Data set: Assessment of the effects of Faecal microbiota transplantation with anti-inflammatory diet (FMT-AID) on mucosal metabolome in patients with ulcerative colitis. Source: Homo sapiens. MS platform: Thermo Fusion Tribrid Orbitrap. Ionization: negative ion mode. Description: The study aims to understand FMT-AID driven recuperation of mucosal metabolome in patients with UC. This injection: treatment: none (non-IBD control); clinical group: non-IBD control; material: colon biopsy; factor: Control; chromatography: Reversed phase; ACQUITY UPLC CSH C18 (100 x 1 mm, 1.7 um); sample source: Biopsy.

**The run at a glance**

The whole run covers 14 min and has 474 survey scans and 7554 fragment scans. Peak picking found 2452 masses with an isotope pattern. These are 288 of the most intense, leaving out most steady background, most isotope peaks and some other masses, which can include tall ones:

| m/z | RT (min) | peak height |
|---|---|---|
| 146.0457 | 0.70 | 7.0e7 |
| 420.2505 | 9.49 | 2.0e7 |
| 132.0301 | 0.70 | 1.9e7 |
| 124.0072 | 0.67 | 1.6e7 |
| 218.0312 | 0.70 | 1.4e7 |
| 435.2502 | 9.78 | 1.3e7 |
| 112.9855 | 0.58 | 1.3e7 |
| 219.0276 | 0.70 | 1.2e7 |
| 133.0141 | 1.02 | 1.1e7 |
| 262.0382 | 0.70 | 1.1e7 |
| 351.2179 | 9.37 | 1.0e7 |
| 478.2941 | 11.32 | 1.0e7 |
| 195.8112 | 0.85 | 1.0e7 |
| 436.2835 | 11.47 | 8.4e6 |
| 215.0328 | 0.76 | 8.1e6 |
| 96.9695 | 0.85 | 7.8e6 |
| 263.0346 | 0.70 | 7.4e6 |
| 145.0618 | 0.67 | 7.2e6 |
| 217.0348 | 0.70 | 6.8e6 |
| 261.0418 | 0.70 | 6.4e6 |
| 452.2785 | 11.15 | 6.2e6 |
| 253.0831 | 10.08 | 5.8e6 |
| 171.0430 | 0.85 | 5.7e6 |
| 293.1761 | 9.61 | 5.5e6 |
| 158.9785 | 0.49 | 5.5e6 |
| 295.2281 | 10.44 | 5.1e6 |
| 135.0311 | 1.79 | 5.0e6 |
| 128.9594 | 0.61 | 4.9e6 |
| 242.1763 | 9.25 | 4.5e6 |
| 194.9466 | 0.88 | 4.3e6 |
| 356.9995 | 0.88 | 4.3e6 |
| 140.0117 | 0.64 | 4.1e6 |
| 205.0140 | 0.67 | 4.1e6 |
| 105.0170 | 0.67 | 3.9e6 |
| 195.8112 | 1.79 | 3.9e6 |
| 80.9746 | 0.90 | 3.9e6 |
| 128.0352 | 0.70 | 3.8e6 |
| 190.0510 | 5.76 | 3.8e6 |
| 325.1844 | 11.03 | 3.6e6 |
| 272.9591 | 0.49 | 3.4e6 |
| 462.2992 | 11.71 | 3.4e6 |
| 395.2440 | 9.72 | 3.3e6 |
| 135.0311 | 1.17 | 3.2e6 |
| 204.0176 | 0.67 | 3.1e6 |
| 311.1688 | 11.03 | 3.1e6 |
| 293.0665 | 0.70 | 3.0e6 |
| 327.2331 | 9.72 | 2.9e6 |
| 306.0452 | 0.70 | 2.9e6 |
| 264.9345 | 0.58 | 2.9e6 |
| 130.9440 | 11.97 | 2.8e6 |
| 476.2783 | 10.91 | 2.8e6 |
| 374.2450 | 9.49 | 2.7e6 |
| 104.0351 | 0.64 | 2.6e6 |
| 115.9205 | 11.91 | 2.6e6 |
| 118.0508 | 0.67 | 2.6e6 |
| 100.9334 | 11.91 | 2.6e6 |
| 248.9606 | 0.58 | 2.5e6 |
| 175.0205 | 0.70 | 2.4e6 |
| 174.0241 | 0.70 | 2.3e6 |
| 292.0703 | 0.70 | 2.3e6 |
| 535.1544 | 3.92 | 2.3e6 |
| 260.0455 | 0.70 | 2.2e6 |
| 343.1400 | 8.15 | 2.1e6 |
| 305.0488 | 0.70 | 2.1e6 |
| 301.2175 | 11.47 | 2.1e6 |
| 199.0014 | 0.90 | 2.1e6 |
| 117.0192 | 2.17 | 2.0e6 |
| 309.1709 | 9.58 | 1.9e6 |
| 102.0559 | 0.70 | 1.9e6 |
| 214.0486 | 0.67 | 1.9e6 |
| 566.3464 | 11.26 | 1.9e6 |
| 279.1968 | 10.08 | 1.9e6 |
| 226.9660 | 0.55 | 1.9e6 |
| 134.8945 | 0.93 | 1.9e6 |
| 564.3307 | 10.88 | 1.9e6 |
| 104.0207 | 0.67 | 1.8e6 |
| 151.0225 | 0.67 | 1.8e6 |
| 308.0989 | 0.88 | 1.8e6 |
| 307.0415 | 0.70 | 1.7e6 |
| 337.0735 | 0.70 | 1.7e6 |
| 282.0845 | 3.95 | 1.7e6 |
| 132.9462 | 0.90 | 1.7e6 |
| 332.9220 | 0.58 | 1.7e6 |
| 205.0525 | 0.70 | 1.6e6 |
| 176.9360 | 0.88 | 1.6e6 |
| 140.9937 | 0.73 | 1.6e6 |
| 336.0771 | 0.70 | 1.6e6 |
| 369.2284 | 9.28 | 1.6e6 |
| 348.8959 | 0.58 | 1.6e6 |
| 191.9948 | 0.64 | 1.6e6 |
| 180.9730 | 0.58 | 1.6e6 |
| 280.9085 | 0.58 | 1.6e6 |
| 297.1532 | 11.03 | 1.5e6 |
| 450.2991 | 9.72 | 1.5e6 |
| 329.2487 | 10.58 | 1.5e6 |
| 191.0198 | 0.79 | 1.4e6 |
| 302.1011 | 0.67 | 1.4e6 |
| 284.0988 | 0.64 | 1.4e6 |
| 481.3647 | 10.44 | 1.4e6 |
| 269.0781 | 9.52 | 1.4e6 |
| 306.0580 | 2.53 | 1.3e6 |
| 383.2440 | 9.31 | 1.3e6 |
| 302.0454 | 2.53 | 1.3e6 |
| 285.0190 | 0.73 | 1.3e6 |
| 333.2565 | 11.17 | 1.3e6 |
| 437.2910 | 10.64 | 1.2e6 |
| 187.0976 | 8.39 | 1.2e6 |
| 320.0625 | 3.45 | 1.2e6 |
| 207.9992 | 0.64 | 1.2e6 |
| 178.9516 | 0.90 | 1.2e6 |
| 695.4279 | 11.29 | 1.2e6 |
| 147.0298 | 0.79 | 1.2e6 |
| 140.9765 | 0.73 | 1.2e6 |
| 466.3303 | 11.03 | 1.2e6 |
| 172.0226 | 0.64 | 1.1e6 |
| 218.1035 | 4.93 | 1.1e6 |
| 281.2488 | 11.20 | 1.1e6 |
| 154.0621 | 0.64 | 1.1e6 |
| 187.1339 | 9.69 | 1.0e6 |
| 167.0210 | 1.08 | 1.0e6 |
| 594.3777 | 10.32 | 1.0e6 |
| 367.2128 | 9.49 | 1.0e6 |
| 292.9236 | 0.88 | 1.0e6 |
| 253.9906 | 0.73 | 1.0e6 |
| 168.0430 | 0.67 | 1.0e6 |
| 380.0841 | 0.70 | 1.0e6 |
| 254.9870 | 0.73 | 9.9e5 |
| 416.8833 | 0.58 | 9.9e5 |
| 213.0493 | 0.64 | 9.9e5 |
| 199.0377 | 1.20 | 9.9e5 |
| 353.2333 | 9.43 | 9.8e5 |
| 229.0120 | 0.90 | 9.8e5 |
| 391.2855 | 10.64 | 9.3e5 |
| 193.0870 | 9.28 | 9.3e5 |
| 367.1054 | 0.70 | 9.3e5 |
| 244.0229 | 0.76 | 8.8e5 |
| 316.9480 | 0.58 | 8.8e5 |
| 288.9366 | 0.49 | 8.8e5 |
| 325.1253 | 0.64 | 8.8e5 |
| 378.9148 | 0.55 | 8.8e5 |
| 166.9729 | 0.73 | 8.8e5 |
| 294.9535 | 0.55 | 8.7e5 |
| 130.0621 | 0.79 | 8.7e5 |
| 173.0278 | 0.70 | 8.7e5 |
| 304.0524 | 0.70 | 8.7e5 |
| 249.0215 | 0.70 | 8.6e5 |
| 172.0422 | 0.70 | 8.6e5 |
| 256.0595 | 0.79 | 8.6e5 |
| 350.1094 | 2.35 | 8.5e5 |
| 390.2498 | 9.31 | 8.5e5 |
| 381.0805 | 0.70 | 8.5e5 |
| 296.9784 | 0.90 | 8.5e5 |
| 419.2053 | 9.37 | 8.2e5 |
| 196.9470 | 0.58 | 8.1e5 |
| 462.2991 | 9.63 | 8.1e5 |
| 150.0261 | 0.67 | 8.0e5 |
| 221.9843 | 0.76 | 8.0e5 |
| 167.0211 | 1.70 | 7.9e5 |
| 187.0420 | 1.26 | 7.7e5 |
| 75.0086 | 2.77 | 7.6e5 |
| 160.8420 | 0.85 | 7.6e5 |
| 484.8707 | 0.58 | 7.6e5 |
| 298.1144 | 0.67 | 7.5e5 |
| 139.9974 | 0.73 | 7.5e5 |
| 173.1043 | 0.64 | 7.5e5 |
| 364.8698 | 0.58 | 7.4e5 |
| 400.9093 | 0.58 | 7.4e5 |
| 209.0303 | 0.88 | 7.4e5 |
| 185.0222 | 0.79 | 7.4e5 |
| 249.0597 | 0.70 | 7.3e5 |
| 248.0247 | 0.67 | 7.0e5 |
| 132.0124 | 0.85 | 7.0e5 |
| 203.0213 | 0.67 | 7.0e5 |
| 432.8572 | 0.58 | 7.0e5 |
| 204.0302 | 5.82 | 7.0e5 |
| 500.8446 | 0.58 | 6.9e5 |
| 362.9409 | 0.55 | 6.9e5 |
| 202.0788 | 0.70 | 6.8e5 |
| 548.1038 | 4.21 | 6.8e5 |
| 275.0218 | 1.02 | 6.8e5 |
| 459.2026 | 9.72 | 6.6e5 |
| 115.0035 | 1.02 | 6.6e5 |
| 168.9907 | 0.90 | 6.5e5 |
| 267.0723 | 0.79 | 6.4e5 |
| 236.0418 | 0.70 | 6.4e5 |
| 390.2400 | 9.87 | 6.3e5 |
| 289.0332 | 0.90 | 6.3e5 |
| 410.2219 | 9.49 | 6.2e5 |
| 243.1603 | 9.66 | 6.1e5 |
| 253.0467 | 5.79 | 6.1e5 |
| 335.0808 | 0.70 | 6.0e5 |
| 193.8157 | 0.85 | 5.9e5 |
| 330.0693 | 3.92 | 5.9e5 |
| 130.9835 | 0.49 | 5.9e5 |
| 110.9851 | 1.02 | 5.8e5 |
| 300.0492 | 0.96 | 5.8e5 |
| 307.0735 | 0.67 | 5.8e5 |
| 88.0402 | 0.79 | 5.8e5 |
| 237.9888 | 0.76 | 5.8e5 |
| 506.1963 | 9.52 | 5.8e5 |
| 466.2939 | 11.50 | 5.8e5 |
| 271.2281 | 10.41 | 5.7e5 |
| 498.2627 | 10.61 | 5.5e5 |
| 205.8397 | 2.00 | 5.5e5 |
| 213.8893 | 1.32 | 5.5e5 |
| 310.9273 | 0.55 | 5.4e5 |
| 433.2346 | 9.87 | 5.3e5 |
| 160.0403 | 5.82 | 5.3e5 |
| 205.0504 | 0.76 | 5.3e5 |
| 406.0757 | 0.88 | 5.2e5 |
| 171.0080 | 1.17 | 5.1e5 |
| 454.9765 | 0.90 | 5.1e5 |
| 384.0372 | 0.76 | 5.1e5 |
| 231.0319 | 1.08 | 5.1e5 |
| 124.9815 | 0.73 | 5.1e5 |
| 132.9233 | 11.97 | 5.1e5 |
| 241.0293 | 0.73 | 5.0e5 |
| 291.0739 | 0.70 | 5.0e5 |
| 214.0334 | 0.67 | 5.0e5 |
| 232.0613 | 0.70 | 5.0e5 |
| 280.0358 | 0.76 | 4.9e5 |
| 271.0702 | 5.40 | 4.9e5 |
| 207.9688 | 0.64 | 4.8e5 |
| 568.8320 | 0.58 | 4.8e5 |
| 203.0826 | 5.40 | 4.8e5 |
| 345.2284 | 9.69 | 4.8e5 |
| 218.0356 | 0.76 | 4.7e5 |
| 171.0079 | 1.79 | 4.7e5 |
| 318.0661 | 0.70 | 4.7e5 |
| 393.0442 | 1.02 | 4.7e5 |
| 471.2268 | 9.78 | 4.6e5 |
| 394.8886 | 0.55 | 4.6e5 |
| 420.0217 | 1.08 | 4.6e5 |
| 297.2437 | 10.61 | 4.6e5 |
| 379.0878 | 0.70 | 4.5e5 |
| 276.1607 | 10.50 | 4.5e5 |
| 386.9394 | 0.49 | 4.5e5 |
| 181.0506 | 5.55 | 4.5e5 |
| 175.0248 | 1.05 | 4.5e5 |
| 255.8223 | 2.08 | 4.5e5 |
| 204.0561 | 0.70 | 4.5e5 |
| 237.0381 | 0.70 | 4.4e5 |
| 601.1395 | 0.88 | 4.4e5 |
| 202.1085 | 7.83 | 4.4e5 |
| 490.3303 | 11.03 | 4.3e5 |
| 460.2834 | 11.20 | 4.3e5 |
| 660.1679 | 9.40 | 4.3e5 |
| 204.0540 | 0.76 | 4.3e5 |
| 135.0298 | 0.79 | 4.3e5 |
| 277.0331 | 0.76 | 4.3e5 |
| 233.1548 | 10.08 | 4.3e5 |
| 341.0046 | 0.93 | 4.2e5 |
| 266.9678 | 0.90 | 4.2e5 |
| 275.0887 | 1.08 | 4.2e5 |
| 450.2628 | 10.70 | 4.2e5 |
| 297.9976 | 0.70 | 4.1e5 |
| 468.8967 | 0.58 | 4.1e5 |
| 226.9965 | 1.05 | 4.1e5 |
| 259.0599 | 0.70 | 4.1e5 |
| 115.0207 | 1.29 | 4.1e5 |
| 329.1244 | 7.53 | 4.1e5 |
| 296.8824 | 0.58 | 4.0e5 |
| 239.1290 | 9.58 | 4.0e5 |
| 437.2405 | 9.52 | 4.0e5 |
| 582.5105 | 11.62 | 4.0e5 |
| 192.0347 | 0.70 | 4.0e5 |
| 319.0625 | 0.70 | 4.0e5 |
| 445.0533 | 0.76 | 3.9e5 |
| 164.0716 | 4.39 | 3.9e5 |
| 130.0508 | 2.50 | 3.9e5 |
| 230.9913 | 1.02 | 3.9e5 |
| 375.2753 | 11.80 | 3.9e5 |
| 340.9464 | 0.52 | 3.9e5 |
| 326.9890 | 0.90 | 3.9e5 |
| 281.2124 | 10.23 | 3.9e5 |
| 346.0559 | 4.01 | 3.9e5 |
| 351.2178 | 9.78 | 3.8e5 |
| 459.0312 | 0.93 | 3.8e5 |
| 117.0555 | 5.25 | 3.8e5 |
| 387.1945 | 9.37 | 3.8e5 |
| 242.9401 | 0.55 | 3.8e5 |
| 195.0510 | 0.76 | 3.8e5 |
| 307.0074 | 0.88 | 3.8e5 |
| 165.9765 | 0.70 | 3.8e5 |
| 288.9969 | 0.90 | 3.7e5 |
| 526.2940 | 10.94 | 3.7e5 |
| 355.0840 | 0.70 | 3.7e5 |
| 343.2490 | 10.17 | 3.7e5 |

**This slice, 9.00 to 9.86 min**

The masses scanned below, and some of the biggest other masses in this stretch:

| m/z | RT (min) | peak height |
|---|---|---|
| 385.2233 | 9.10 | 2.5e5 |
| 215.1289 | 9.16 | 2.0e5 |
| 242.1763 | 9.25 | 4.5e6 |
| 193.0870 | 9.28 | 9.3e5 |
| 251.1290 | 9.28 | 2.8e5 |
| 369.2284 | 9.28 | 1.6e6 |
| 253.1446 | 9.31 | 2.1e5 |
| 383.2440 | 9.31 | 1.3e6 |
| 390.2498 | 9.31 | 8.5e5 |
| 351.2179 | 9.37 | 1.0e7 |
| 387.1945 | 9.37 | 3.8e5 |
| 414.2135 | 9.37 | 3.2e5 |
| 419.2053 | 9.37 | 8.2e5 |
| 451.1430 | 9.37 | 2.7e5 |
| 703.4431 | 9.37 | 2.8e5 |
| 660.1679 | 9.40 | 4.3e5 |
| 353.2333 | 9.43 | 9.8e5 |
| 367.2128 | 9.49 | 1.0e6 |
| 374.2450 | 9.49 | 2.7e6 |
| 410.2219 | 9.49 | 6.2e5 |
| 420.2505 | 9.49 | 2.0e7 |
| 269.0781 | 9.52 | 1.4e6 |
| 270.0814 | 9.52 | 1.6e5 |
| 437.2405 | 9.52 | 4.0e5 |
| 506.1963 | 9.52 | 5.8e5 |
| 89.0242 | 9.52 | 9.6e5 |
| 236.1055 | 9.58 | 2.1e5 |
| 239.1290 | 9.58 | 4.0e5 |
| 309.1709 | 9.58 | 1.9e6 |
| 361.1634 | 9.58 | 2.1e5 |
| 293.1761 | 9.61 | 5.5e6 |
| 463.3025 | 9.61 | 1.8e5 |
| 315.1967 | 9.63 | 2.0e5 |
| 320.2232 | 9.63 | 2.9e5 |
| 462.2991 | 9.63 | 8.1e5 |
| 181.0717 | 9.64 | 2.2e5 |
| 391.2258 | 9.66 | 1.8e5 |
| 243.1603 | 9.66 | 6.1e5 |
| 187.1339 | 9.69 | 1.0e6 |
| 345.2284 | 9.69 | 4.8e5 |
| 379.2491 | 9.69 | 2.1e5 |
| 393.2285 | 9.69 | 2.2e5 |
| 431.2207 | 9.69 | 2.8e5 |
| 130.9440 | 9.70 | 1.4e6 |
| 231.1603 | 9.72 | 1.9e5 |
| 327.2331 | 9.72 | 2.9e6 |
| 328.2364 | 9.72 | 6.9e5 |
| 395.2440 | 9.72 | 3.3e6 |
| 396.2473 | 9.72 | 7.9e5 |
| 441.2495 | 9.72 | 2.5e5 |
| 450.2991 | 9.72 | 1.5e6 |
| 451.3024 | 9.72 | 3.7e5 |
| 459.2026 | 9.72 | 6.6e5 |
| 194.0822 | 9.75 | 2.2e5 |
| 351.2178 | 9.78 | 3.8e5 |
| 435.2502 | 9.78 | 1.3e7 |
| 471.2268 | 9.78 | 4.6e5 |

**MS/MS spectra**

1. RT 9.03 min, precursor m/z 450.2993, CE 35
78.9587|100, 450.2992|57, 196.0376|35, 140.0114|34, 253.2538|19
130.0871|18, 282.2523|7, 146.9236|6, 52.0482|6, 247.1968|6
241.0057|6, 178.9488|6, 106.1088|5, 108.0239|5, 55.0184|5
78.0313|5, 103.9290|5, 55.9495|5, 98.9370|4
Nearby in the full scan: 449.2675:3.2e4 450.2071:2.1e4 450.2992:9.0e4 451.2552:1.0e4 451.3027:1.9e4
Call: Probably LPE O-17:1, C22H46NO6P, as [M-H]-. Confidence 0.88.
Peaks: m/z 55.0184 C3H3O-; m/z 78.9587 O3P-; m/z 130.0871 C6H12NO2-; m/z 140.0114 C2H7NO4P-; m/z 196.0376 C5H11NO5P-; m/z 253.2538 C17H33O-; m/z 450.2992 C22H45NO6P- precursor

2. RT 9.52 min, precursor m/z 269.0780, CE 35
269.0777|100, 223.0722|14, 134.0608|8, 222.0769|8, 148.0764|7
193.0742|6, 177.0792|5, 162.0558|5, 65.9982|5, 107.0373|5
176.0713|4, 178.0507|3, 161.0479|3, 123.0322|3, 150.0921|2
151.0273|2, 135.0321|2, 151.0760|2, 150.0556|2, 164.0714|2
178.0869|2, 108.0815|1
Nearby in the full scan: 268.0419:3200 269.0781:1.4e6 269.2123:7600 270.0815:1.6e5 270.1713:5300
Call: Ion formula C11H13N2O6-; adduct and structure open. Confidence 0.99.
Peaks: m/z 65.9982 C3NO-; m/z 107.0373 C6H5NO-•; m/z 108.0815 C7H10N-; m/z 123.0322 C6H5NO2-•; m/z 134.0608 C8H8NO-; m/z 135.0321 C7H5NO2-•; m/z 148.0764 C9H10NO-; m/z 150.0556 C8H8NO2-; m/z 150.0921 C9H12NO-; m/z 151.0273 C7H5NO3-•; m/z 151.0760 C9H11O2-; m/z 161.0479 C9H7NO2-•; m/z 162.0558 C9H8NO2-; m/z 164.0714 C9H10NO2-; m/z 176.0713 C10H10NO2-; m/z 177.0792 C10H11NO2-•; m/z 178.0507 C9H8NO3-; m/z 178.0869 C10H12NO2-; m/z 193.0742 C10H11NO3-•; m/z 223.0722 C10H11N2O4-; m/z 269.0777 C11H13N2O6- precursor

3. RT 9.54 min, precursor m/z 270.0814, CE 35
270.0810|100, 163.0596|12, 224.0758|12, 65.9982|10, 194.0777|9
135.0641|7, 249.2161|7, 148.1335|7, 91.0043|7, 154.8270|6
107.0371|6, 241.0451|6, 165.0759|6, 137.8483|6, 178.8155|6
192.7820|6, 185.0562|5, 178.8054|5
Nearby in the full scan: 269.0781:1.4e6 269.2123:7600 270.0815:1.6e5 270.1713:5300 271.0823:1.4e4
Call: Ion formula C11H13N2O6-; adduct and structure open. The selected precursor is its M+1 isotope peak.

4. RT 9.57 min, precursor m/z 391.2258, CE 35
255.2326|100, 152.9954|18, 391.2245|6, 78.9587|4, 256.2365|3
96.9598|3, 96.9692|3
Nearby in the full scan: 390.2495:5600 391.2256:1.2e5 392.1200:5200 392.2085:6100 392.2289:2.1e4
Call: [M-H]- of C19H37O6P; a weak lead is CPA(16:0/0:0), CCCCCCCCCCCCCCCC(=O)OCC1COP(=O)(O)O1 or something close to it. Confidence 0.62. Likely class: Glycerophospholipids.
Peaks: m/z 78.9587 O3P-; m/z 152.9954 C3H6O5P-; m/z 255.2326 C16H31O2-; m/z 391.2245 C19H36O6P- precursor

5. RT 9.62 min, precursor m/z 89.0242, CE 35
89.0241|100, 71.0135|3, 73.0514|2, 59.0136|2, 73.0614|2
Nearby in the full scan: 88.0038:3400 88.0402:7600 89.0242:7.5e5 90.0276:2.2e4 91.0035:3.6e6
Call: C3H5O3-; most likely C3H6O3 as [M-H]-. No structure assigned. Confidence 0.71.
Ranked candidates for C3H6O3 [M-H]-: 0.18 Glyceraldehyde, O=CC(O)CO; 0.82 none of these
Peaks: m/z 59.0136 C2H3O2-; m/z 71.0135 C3H3O2-; m/z 89.0241 C3H5O3- precursor

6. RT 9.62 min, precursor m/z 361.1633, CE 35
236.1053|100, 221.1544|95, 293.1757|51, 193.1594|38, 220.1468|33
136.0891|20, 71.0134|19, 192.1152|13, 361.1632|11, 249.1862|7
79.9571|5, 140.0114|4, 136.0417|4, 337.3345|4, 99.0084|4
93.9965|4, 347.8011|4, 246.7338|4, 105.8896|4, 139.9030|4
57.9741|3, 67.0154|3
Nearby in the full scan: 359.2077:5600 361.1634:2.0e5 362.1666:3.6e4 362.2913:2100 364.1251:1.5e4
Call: Tentatively CC(C)(C)C1=CC(O)(CCC(=O)O)C=C(C(C)(C)C)C1=O (C17H26O4, [M-H+HCOONa]-). Another ion of the same compound would help confirm this. Confidence 0.64.
Peaks: m/z 71.0134 C3H3O2-; m/z 99.0084 C4H3O3-; m/z 136.0891 C9H12O-•; m/z 192.1152 C12H16O2-•; m/z 193.1594 C13H21O-; m/z 220.1468 C14H20O2-•; m/z 221.1544 C14H21O2-; m/z 236.1053 C13H16O4-•; m/z 249.1862 C16H25O2-; m/z 293.1757 C17H25O4-; m/z 361.1632 C18H26NaO6- precursor

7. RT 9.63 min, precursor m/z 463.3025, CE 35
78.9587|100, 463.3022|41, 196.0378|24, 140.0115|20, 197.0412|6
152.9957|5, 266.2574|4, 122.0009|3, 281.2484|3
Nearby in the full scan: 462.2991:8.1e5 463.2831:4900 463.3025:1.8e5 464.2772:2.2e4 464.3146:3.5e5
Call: Probably LPE O-18:2, C23H46NO6P, as [M-H]-. The selected precursor is its M+1 isotope peak. Confidence 0.88.

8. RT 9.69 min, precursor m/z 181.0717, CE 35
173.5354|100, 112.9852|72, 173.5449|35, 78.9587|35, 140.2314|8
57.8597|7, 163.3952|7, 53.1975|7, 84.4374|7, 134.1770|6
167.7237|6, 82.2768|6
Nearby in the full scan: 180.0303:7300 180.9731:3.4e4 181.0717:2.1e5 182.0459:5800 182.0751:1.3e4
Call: Tentative composition C6H13O6-. Some main peaks are unassigned, so the spectrum may be mixed.

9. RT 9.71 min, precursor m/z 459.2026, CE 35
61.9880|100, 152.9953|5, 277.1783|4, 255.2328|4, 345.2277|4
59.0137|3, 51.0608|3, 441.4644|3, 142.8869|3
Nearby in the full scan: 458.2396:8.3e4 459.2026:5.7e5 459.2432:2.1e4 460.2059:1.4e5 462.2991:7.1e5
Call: Tentative composition C25H31O8-. This scan alone may not settle the call. Some main peaks are unassigned, so the spectrum may be mixed.

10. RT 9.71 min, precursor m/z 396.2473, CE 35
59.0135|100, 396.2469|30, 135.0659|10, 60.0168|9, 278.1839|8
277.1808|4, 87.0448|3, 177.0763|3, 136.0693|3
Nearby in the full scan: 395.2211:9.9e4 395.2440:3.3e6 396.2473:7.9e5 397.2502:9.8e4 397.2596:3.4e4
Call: Tentatively CC(C)(C)c1cc(CCC(=O)OCC(CO)(CO)CO)cc(C(C)(C)C)c1O (C22H36O6, [M-H]-). The selected precursor is its M+1 isotope peak. Confidence 0.68.

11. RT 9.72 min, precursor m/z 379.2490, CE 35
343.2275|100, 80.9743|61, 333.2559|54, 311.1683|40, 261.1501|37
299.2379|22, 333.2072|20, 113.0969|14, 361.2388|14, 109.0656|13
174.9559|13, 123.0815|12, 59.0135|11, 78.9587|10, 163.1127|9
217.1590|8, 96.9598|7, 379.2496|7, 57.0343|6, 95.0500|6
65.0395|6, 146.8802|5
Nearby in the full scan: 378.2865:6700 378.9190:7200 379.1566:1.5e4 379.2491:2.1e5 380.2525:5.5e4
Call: [M-H]- of C22H36O5; probably 20-ethyl Prostaglandin E2, CCCCCCCC(O)C=CC1C(O)CC(=O)C1CC=CCCCC(=O)O or a near isomer.

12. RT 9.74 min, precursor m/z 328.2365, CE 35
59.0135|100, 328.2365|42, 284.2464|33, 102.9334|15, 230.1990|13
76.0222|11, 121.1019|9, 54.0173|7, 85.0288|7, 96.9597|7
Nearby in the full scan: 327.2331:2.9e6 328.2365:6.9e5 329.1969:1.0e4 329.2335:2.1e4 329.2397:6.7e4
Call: Lipid FA 22:6 (C22H32O2, [M-H]-); chains and positions are not fixed. The selected precursor is its M+1 isotope peak. Confidence 0.93.

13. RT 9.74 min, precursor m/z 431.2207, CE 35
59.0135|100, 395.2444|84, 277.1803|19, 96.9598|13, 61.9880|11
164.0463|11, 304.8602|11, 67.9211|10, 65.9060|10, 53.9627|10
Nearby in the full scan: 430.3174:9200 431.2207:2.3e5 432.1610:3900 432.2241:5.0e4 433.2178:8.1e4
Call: Ion formula C22H36ClO6-; adduct and structure open.

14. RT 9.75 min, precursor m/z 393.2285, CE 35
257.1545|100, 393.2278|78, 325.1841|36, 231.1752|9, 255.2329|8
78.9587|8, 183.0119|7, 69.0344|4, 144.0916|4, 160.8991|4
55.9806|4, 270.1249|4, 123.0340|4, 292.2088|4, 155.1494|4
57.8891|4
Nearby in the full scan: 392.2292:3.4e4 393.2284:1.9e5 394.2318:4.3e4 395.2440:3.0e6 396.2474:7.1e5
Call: C22H33O6-; most likely C22H34O6 as [M-H]-. No structure assigned. Confidence 0.74.
Ranked candidates for C22H34O6 [M-H]-: 0.20 CC(C)(C)c1cc(C=CC(=O)OCC(CO)(CO)CO)cc(C(C)(C)C)c1O (in silico); 0.80 none of these
Peaks: m/z 69.0344 C4H5O-; m/z 231.1752 C16H23O-; m/z 257.1545 C17H21O2-; m/z 393.2278 C22H33O6- precursor

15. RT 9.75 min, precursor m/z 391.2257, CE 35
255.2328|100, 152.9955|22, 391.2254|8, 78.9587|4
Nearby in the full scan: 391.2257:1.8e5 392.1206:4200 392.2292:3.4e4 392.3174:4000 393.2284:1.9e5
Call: [M-H]- of C19H37O6P; a weak lead is CPA(16:0/0:0), CCCCCCCCCCCCCCCC(=O)OCC1COP(=O)(O)O1 or something close to it. Confidence 0.62. Likely class: Glycerophospholipids.
Peaks: m/z 152.9955 C3H6O5P-; m/z 255.2328 C16H31O2-; m/z 391.2254 C19H36O6P- precursor

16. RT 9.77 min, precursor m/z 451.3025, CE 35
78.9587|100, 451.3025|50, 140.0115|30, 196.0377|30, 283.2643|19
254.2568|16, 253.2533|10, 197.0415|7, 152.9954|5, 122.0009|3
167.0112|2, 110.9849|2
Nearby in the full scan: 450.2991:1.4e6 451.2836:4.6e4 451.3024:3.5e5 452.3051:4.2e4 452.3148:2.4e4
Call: Probably LPE O-17:1, C22H46NO6P, as [M-H]-. The selected precursor is its M+1 isotope peak. Confidence 0.83.

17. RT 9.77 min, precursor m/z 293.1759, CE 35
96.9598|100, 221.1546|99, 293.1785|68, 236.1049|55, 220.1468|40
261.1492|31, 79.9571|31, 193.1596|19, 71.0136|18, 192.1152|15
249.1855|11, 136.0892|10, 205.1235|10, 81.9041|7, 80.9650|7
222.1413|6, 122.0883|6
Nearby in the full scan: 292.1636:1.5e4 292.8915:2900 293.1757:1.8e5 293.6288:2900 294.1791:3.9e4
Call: Elutes with scan 6, and together they fit one molecule, C17H26O4, as [M-H+HCOONa]- there and [M-H]- here. From this scan alone: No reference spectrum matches. Formula: undetermined. Precursor loses CH4O to 261.1492, CO2 to 249.1855.

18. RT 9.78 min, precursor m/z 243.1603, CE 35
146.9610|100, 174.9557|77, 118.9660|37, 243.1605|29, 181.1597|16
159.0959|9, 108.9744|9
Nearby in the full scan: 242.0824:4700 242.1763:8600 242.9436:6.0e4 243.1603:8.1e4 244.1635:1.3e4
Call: Ion formula C13H23O4-; adduct and structure open. This scan alone may not settle the call. Some main peaks are unassigned, so the spectrum may be mixed.

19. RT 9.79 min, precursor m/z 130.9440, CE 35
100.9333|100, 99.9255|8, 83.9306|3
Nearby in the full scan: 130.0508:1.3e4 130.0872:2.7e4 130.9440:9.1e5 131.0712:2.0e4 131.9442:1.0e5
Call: Likely inorganic or metal-containing ion. Confidence 0.80.

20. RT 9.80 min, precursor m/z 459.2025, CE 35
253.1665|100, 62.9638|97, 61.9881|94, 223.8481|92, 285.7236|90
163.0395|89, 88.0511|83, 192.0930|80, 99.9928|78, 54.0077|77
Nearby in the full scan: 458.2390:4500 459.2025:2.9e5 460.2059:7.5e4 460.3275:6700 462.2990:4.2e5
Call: Tentative composition C25H31O8-. Some main peaks are unassigned, so the spectrum may be mixed.

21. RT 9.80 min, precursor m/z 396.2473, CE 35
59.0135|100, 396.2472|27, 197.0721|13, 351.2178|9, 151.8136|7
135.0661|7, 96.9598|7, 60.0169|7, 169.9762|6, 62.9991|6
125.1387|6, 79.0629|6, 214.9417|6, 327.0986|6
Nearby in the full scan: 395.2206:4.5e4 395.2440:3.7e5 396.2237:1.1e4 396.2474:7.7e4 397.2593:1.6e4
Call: Tentatively CC(C)(C)c1cc(CCC(=O)OCC(CO)(CO)CO)cc(C(C)(C)C)c1O (C22H36O6, [M-H]-). The selected precursor is its M+1 isotope peak. Confidence 0.68.

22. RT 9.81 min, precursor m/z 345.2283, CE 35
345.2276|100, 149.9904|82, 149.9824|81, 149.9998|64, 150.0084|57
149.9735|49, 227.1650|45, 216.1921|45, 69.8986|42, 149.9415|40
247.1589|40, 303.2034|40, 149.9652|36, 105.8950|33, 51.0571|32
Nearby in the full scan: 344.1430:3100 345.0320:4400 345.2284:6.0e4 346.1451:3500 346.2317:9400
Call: Tentative composition C18H33O6-. Some main peaks are unassigned, so the spectrum may be mixed.

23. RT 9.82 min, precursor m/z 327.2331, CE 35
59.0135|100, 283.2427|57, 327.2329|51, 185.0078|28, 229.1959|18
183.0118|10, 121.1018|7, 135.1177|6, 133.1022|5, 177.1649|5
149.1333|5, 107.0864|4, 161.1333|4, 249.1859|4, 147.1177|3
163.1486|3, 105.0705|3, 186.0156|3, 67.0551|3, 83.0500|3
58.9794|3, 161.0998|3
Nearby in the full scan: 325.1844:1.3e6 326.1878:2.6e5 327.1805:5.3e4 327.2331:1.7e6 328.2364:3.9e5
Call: [M-H]- of C22H32O2. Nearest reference: FA 22:6; the fit is partial. Double-bond position and branching are not determined. Belongs to fatty acid.
Peaks: m/z 59.0135 C2H3O2-; m/z 67.0551 C5H7-; m/z 83.0500 C5H7O-; m/z 105.0705 C8H9-; m/z 107.0864 C8H11-; m/z 121.1018 C9H13-; m/z 133.1022 C10H13-; m/z 135.1177 C10H15-; m/z 147.1177 C11H15-; m/z 149.1333 C11H17-; m/z 161.1333 C12H17-; m/z 163.1486 C12H19-; m/z 229.1959 C17H25-; m/z 249.1859 C16H25O2-; m/z 283.2427 C21H31-; m/z 327.2329 C22H31O2- precursor

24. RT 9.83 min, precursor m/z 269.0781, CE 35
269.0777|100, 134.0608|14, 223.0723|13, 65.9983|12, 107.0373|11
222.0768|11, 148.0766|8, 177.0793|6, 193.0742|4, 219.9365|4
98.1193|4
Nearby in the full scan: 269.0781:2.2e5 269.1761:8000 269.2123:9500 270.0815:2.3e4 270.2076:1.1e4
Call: Ion formula C11H13N2O6-; adduct and structure open. Confidence 0.99.
Peaks: m/z 65.9983 C3NO-; m/z 107.0373 C6H5NO-•; m/z 134.0608 C8H8NO-; m/z 148.0766 C9H10NO-; m/z 177.0793 C10H11NO2-•; m/z 193.0742 C10H11NO3-•; m/z 223.0723 C10H11N2O4-; m/z 269.0777 C11H13N2O6- precursor

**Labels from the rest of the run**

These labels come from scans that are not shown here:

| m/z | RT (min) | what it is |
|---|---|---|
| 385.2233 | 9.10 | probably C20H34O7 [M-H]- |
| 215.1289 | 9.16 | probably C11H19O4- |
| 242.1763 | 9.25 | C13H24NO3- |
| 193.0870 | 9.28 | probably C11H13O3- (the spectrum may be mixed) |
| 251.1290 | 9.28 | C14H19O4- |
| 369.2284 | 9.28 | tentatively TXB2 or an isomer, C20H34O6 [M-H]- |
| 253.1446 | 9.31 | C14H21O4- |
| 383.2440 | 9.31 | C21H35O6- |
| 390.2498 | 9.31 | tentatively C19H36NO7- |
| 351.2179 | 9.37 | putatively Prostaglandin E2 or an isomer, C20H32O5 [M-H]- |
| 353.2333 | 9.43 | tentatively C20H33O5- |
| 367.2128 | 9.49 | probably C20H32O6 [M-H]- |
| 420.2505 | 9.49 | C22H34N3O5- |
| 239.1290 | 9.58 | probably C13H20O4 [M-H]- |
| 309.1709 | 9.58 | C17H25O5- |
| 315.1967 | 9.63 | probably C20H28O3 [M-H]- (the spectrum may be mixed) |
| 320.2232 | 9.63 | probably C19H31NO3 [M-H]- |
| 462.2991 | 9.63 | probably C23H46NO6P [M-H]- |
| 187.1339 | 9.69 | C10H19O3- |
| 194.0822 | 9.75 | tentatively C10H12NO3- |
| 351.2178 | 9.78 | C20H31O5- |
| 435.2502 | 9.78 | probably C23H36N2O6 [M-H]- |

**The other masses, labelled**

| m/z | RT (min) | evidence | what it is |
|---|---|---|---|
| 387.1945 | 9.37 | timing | probably [M+Cl]- of the molecule that gives 351.2179 (putatively Prostaglandin E2 or an isomer) |
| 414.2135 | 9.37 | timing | probably [M+NO3]- of the molecule that gives 351.2179 (putatively Prostaglandin E2 or an isomer) |
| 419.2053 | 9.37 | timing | probably [M-H+HCOONa]- of the molecule that gives 351.2179 (putatively Prostaglandin E2 or an isomer) |
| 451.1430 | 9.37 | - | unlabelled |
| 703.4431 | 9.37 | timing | probably [2M-H]- of the molecule that gives 351.2179 (putatively Prostaglandin E2 or an isomer) |
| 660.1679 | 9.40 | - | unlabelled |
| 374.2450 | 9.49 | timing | probably [M-H]- of the molecule that gives 420.2505 (C21H33N3O3) |
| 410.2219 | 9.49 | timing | probably [M+Cl]- of the molecule that gives 420.2505 (C21H33N3O3) |
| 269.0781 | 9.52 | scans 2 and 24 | C11H13N2O6- |
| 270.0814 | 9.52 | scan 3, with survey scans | probably an isotope peak of 269.0781 |
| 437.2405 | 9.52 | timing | probably [M+NO3]- of the molecule that gives 420.2505 (C21H33N3O3) |
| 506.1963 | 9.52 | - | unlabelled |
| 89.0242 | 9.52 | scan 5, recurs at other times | probably C3H6O3 [M-H]- (perhaps background, or a peak's tail) |
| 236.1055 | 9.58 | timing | probably an in-source fragment of the molecule that gives 361.1634 (tentatively CC(C)(C)C1=CC(O)(CCC(=O)O)C=C(C(C)(C)C)C1=O), usually a lab contaminant |
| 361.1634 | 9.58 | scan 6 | tentatively CC(C)(C)C1=CC(O)(CCC(=O)O)C=C(C(C)(C)C)C1=O, C17H26O4 [M-H+HCOONa]-, usually a lab contaminant |
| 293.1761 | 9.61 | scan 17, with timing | probably [M-H]- of the molecule that gives 361.1634 (tentatively CC(C)(C)C1=CC(O)(CCC(=O)O)C=C(C(C)(C)C)C1=O), usually a lab contaminant |
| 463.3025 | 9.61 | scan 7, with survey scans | probably an isotope peak of 462.2991 |
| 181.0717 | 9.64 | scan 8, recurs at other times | tentatively C6H13O6- (the spectrum may be mixed) (perhaps background, or a peak's tail) |
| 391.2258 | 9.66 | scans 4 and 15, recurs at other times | tentatively CPA(16:0/0:0) or an isomer, C19H37O6P [M-H]- (perhaps background, or a peak's tail) |
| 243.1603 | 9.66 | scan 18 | probably C13H23O4- (the spectrum may be mixed) |
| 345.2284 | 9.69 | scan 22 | tentatively C18H33O6- (the spectrum may be mixed) |
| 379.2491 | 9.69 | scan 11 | likely 20-ethyl Prostaglandin E2 or an isomer, C22H36O5 [M-H]- |
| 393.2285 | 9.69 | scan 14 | probably C22H34O6 [M-H]- |
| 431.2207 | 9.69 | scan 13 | probably C22H36ClO6-, which with 395.2440 and 441.2495 fits [M+Cl]- of C22H36O6 |
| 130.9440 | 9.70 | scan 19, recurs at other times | probably an inorganic or metal-containing ion (perhaps background, or a peak's tail) |
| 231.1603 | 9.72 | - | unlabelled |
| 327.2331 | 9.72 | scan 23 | tentatively FA 22:6 or an isomer, C22H32O2 [M-H]- |
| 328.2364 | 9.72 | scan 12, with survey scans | probably an isotope peak of 327.2331 |
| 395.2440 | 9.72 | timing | probably [M-H]- of the molecule that gives 431.2207 (C22H36O6) |
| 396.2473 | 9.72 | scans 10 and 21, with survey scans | probably an isotope peak of 395.2440 |
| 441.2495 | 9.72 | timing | probably [M+HCOO]- of the molecule that gives 431.2207 (C22H36O6) |
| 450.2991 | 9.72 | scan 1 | likely LPE O-17:1, C22H46NO6P [M-H]- |
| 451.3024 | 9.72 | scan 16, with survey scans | probably an isotope peak of 450.2991 |
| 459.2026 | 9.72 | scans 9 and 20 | tentatively C25H31O8- (the spectrum may be mixed) |
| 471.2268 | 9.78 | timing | probably [M+Cl]- of the molecule that gives 435.2502 (C23H36N2O6) |

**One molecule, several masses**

- At 9.37 min, 5 masses probably come from one molecule, putatively Prostaglandin E2 or an isomer (C20H32O5): 351.2179 [M-H]-, 387.1945 [M+Cl]-, 414.2135 [M+NO3]-, 419.2053 [M-H+HCOONa]- and 703.4431 [2M-H]-.
- At 9.49 min, 4 masses probably come from one molecule, C21H33N3O3: 420.2505 [M+HCOO]-, 374.2450 [M-H]-, 410.2219 [M+Cl]- and 437.2405 [M+NO3]-.
- At 9.58 min, 3 masses probably come from one molecule, tentatively CC(C)(C)C1=CC(O)(CCC(=O)O)C=C(C(C)(C)C)C1=O (C17H26O4), usually a lab contaminant: 361.1634 [M-H+HCOONa]-, 293.1761 [M-H]- and 236.1055 fragment.
- At 9.69 min, 3 masses probably come from one molecule, C22H36O6: 431.2207 [M+Cl]-, 395.2440 [M-H]- and 441.2495 [M+HCOO]-.
- At 9.78 min, 2 masses probably come from one molecule, C23H36N2O6: 435.2502 [M-H]- and 471.2268 [M+Cl]-.